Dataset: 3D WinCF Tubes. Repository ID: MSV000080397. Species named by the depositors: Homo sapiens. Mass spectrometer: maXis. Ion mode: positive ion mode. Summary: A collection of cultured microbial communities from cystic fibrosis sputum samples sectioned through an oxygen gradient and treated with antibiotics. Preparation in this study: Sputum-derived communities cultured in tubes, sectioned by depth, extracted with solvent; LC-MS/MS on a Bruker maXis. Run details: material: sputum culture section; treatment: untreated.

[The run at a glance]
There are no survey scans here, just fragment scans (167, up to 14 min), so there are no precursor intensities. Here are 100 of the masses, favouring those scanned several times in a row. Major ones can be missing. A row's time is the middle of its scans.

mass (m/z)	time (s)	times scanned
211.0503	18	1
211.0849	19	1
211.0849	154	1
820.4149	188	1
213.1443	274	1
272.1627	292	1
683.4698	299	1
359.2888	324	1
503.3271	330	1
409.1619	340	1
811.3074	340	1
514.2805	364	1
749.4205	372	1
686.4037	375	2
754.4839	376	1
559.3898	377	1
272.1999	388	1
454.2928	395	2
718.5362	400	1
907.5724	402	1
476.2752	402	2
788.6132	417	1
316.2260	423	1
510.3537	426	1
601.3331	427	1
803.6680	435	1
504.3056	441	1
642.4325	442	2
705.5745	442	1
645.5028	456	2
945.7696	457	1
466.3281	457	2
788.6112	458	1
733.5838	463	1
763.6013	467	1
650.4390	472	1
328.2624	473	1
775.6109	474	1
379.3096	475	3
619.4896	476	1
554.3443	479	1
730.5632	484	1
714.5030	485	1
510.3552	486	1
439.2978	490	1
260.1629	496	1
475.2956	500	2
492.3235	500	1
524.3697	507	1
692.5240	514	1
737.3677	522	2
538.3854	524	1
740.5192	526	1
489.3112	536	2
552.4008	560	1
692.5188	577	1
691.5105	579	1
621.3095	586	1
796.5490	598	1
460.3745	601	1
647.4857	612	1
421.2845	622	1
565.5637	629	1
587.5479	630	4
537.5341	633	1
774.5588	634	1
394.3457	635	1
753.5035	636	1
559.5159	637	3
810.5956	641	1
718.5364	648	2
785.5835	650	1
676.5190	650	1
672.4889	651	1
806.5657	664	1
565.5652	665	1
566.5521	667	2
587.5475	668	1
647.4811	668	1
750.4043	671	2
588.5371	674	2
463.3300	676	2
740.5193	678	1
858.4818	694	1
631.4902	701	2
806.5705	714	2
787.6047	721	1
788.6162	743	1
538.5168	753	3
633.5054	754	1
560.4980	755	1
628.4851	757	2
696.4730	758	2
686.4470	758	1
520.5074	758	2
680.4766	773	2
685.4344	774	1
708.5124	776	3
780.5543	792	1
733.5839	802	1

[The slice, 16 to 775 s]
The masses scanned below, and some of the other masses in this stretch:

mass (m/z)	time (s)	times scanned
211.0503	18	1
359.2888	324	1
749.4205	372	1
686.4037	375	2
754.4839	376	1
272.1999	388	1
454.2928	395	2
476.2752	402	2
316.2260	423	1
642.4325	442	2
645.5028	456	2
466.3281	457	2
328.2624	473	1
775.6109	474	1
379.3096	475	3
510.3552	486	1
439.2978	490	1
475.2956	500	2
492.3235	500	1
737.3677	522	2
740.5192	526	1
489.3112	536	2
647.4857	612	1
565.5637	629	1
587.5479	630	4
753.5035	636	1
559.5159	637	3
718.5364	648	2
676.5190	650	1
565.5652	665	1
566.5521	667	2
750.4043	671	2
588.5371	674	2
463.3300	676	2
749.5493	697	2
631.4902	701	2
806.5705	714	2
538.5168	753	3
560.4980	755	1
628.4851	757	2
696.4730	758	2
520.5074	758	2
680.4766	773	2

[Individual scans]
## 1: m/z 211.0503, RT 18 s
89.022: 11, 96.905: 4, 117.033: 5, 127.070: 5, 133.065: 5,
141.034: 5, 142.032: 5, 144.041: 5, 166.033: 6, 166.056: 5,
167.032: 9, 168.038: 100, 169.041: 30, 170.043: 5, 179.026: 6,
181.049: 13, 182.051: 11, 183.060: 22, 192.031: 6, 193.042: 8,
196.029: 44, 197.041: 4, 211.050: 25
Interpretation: No formula scored well. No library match.

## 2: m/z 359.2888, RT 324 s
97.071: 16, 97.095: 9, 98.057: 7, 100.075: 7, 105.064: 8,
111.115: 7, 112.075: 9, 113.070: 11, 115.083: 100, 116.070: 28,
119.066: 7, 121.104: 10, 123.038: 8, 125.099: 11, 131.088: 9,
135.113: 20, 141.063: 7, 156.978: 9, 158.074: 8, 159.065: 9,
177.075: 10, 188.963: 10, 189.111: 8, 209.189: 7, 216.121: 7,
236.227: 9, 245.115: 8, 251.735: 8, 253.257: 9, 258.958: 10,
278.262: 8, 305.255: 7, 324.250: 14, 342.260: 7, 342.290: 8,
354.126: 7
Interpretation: Tentative composition C19H39N2O4+.

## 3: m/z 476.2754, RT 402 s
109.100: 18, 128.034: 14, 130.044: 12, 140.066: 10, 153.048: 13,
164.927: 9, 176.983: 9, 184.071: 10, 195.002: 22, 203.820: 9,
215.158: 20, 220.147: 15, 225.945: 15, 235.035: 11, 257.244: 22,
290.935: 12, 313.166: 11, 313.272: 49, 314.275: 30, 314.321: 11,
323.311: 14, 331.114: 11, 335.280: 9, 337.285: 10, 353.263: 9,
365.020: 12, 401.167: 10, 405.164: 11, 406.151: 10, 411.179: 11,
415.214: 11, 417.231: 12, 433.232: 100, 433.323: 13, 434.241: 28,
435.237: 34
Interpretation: Tentatively the lipid LPE 16:0 (C21H44NO7P, [M+Na]+). (p = 0.52).
Peak assignments:
109.100 = C8H13+
128.034 = C5H6NO3+
195.002 = C3H9NaO6P+
313.272 = C19H37O3+
337.285 = C18H42O3P+
353.263 = C19H38NaO4+
433.232 = C19H39NaO7P+ loss of C2H5N

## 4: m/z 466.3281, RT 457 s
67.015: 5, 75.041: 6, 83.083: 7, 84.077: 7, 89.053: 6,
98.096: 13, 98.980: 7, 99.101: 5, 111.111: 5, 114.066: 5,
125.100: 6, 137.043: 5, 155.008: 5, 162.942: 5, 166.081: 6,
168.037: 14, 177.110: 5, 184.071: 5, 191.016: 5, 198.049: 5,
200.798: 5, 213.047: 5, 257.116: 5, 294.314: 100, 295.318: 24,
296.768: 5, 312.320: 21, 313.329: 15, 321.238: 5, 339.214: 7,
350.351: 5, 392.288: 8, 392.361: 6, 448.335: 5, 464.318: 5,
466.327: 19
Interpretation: Probably LPE O-18:1, C23H48NO6P, as [M+H]+. (p = 0.75).
Peak assignments:
98.096 = C6H12N+
257.116 = C9H22O6P+
294.314 = C20H40N+
392.288 = C20H43NO4P+ loss of C3H6O2
466.327 = C23H49NO6P+ (precursor)

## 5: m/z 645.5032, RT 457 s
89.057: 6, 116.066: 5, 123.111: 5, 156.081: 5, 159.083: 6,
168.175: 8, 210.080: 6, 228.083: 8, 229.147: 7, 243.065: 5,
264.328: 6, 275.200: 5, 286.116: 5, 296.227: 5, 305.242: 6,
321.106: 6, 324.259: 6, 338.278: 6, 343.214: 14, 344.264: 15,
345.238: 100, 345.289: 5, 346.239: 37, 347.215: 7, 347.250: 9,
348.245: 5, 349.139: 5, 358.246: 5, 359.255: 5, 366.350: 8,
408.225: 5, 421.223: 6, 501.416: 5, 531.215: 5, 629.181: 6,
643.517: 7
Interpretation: By mass alone: 168.175 C11H22N+, 156.081 C11H10N+. No formula scored well. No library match.

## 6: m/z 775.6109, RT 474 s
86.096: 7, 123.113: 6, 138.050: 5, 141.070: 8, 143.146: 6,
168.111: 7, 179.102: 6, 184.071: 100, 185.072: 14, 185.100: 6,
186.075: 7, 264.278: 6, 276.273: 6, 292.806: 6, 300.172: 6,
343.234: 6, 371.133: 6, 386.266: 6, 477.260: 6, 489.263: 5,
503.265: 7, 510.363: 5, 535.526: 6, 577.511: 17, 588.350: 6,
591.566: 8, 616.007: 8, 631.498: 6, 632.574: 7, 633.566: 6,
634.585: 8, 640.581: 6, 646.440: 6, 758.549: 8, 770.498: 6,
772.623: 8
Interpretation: By mass alone: 141.070 C11H9+, 86.096 C5H12N+. No formula scored well. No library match.

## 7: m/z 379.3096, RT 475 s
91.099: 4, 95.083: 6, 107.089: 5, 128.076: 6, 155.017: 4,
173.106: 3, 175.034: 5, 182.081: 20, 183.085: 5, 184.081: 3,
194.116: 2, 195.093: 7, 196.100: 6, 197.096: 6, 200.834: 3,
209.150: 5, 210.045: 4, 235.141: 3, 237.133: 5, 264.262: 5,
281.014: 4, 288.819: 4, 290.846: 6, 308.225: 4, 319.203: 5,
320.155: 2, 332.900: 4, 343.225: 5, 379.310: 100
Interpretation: Tentative composition C24H40N2Na+. This scan alone may not settle the call.

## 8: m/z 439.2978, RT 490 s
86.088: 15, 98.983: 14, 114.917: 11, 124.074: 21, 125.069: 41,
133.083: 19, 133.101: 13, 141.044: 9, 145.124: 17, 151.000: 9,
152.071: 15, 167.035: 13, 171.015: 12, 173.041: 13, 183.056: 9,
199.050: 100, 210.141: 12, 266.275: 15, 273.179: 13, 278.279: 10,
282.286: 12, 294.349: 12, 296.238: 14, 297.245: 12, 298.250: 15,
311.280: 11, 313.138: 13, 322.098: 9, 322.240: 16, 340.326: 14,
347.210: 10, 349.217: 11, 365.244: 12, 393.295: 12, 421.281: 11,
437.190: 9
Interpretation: By mass alone: 133.101 C10H13+. No formula scored well. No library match.

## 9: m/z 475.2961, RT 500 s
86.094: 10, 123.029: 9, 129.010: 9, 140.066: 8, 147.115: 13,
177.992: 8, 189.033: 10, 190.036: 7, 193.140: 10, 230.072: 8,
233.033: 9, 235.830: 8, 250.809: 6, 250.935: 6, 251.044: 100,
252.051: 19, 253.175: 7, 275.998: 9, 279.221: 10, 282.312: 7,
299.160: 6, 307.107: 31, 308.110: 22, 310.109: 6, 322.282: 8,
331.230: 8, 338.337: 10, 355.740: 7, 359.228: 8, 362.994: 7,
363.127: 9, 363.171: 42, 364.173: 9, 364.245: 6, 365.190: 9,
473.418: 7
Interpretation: Tentative composition C28H44O4P+. (p = 0.60). Likely class: Organic phosphoric acids and derivatives.
Ranked candidates for C28H43O4P [M+H]+:
CC(C)(C)CC(C)(C)c1ccc(OP(=O)(O)Oc2ccc(C(C)(C)CC(C)(C)C)cc2)cc1, p=20%
bis(4-tert-butylphenyl) 2-ethylhexyl phosphate, CCCCC(CC)COP(=O)(Oc1ccc(C(C)(C)C)cc1)Oc1ccc(C(C)(C)C)cc1, p=9%
bis(4-octylphenyl) hydrogen phosphate, CCCCCCCCc1ccc(OP(=O)(O)Oc2ccc(CCCCCCCC)cc2)cc1, p=4%
not listed, p=67%
Peak assignments:
251.044 = C12H12O4P+
307.107 = C16H20O4P+
363.171 = C20H28O4P+

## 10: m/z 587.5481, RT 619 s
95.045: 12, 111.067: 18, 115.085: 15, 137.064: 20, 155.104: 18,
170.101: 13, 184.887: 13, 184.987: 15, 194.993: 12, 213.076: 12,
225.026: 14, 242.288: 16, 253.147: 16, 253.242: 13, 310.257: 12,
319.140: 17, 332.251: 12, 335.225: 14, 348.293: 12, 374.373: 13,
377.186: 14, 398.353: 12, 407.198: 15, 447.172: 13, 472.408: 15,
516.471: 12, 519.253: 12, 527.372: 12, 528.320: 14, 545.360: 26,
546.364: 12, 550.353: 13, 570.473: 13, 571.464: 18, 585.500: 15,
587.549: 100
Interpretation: Composition C36H72N2NaO2+; not identified further. This ion alone may not settle the call.

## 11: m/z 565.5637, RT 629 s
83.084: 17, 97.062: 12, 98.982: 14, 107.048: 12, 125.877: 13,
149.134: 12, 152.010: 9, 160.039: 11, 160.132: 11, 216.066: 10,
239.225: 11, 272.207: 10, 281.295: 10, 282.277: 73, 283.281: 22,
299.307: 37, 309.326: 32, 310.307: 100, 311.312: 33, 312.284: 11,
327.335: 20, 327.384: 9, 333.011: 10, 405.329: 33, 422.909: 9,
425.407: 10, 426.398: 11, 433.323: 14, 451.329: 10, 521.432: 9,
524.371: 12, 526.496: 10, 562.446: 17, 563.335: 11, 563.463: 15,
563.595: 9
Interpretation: [M+H]+ of C36H72N2O2; a weak lead is N-[2-(hexadecanoylamino)ethyl]octadecanamide, CCCCCCCCCCCCCCCCCC(=O)NCCNC(=O)CCCCCCCCCCCCCCC or something close to it. This scan alone may not settle the call. (p = 0.69).
Peak assignments:
83.084 = C6H11+
107.048 = C7H7O+
160.132 = C8H18NO2+
281.295 = C18H37N2+
282.277 = C18H36NO+
299.307 = C18H39N2O+
309.326 = C20H41N2+
310.307 = C20H40NO+
327.335 = C20H43N2O+
425.407 = C26H53N2O2+

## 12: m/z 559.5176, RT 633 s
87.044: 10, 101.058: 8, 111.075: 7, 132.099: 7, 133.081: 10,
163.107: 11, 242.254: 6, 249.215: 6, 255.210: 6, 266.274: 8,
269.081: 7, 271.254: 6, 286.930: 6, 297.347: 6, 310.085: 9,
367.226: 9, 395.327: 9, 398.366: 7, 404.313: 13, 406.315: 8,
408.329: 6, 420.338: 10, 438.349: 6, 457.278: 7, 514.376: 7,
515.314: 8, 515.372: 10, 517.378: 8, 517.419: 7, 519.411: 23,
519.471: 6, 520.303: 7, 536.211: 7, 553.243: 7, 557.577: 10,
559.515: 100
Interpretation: Tentative composition C34H68N2NaO2+. This ion alone may not settle the call.

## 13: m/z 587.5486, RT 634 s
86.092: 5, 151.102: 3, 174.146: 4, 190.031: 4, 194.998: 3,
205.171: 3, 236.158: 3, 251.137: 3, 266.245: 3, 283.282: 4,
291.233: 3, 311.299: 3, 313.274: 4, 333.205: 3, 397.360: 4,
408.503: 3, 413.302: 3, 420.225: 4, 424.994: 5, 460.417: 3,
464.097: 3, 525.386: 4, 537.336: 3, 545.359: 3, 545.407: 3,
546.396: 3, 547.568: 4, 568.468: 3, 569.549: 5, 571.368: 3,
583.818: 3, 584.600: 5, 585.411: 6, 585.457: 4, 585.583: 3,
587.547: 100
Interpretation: Comes out with scan 11, and together they fit one molecule, C36H72N2O2, as [M+H]+ there and [M+Na]+ here. The ion is then C36H72N2NaO2+.

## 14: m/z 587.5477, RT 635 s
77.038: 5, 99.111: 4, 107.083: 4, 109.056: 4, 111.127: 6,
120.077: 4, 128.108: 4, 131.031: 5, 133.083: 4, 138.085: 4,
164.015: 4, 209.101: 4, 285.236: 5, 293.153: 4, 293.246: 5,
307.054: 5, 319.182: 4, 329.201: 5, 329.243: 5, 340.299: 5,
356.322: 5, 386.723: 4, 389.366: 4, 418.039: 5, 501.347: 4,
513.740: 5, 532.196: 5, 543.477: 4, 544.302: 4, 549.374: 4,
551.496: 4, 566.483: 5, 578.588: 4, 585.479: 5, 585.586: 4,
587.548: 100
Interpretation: Comes out with scan 11, and the two masses fit one molecule, C36H72N2O2, as [M+H]+ there and [M+Na]+ here. The ion is then C36H72N2NaO2+.

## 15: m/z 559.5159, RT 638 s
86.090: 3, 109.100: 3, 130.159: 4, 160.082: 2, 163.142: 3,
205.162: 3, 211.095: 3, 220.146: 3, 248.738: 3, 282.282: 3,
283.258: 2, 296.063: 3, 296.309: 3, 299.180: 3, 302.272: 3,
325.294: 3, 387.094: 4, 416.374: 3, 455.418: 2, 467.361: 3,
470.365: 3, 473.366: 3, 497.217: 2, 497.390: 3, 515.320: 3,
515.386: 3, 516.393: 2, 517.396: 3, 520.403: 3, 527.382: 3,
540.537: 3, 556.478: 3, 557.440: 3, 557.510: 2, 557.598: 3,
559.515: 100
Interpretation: Tentative composition C34H68N2NaO2+. This ion alone may not settle the call.

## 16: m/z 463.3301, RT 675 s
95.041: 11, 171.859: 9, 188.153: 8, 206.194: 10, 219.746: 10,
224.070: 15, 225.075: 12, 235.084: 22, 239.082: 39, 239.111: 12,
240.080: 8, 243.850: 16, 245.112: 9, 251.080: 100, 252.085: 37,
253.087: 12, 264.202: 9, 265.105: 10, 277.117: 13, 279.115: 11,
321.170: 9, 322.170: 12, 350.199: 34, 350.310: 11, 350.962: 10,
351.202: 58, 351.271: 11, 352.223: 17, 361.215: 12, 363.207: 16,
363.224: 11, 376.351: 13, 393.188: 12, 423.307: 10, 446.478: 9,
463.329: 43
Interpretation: Tentative composition C30H43N2O2+.

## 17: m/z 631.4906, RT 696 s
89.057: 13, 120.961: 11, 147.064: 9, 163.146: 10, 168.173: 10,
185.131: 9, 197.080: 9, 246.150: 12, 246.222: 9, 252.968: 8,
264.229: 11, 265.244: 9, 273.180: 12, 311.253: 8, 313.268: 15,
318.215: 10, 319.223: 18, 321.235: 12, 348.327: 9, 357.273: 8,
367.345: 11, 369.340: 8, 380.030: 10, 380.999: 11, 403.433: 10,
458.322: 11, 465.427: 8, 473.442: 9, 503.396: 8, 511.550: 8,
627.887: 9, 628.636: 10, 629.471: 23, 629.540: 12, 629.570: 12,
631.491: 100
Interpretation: Tentative composition C39H67O6+. This scan alone may not settle the call. Much of the strong signal is not assigned to this ion.

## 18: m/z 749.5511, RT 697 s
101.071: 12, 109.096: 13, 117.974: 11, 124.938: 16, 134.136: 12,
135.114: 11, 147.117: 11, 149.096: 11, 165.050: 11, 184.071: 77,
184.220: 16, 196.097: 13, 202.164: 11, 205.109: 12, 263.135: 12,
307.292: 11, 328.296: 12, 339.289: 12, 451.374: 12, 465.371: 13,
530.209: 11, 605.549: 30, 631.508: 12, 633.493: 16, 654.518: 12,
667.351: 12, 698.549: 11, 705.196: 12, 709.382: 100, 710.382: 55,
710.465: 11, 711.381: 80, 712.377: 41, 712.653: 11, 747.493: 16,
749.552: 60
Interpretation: By mass alone: 147.117 C11H15+, 101.071 C4H9N2O+. No formula scored well. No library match.

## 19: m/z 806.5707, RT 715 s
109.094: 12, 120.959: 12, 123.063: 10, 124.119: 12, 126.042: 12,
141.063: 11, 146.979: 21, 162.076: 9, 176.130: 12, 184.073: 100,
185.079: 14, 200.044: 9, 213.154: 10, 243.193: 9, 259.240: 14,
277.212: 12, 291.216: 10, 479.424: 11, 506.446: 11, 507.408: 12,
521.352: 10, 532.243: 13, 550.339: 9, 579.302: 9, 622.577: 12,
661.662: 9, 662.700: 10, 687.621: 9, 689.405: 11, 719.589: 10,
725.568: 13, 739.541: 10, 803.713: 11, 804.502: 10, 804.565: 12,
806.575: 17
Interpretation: Probably PC 38:6, C46H80NO8P, as [M+H]+.

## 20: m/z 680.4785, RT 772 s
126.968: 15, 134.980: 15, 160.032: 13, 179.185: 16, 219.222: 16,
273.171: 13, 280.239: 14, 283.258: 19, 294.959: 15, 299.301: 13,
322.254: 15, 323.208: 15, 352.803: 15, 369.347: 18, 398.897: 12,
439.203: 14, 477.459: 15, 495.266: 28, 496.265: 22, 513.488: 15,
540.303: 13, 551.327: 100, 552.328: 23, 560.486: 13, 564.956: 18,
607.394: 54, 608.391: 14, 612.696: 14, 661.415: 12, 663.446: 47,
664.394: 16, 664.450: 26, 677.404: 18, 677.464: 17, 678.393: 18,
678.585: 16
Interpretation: Tentative composition C42H67NO4P+.

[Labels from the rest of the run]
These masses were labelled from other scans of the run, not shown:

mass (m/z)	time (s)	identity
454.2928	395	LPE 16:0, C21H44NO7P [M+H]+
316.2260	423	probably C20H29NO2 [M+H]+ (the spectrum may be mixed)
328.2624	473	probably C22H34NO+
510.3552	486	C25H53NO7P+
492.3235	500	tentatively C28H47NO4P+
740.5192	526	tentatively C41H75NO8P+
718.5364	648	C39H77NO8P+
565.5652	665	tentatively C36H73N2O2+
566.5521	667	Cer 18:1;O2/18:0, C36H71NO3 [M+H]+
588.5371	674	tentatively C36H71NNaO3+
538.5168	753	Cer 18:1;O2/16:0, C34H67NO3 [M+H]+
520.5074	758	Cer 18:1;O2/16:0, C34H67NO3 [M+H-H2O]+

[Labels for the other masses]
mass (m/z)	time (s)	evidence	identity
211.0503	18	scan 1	no label
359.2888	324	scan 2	tentatively C19H39N2O4+
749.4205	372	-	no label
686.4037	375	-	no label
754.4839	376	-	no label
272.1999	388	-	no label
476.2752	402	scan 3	tentatively LPE 16:0, C21H44NO7P [M+Na]+
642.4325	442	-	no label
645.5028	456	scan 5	no label
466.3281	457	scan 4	likely LPE O-18:1, C23H48NO6P [M+H]+
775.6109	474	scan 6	no label
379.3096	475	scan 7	tentatively C24H40N2Na+
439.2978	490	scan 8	no label
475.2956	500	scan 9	tentatively C28H44O4P+
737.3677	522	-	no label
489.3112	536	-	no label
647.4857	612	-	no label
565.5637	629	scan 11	tentatively N-[2-(hexadecanoylamino)ethyl]octadecanamide or an isomer, C36H72N2O2 [M+H]+, usually a lab contaminant
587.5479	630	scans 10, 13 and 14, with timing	probably [M+Na]+ of the molecule that gives 565.5637 (tentatively N-[2-(hexadecanoylamino)ethyl]octadecanamide or an isomer), usually a lab contaminant
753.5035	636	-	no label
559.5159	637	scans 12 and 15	tentatively C34H68N2NaO2+
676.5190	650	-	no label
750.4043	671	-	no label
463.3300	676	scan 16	tentatively C30H43N2O2+
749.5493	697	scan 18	no label
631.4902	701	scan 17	tentatively C39H67O6+ (the spectrum may be mixed)
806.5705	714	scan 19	likely PC 38:6, C46H80NO8P [M+H]+
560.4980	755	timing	probably [M+Na]+ of the molecule that gives 538.5168 (Cer 18:1;O2/16:0)
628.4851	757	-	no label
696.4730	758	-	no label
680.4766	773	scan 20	tentatively C42H67NO4P+

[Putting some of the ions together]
- At 629 s, 2 masses probably come from one molecule, tentatively N-[2-(hexadecanoylamino)ethyl]octadecanamide or an isomer (C36H72N2O2), usually a lab contaminant: 565.5637 [M+H]+ and 587.5479 [M+Na]+.
- At 753 s, 2 masses probably come from one molecule, Cer 18:1;O2/16:0 (C34H67NO3): 538.5168 [M+H]+ and 560.4980 [M+Na]+.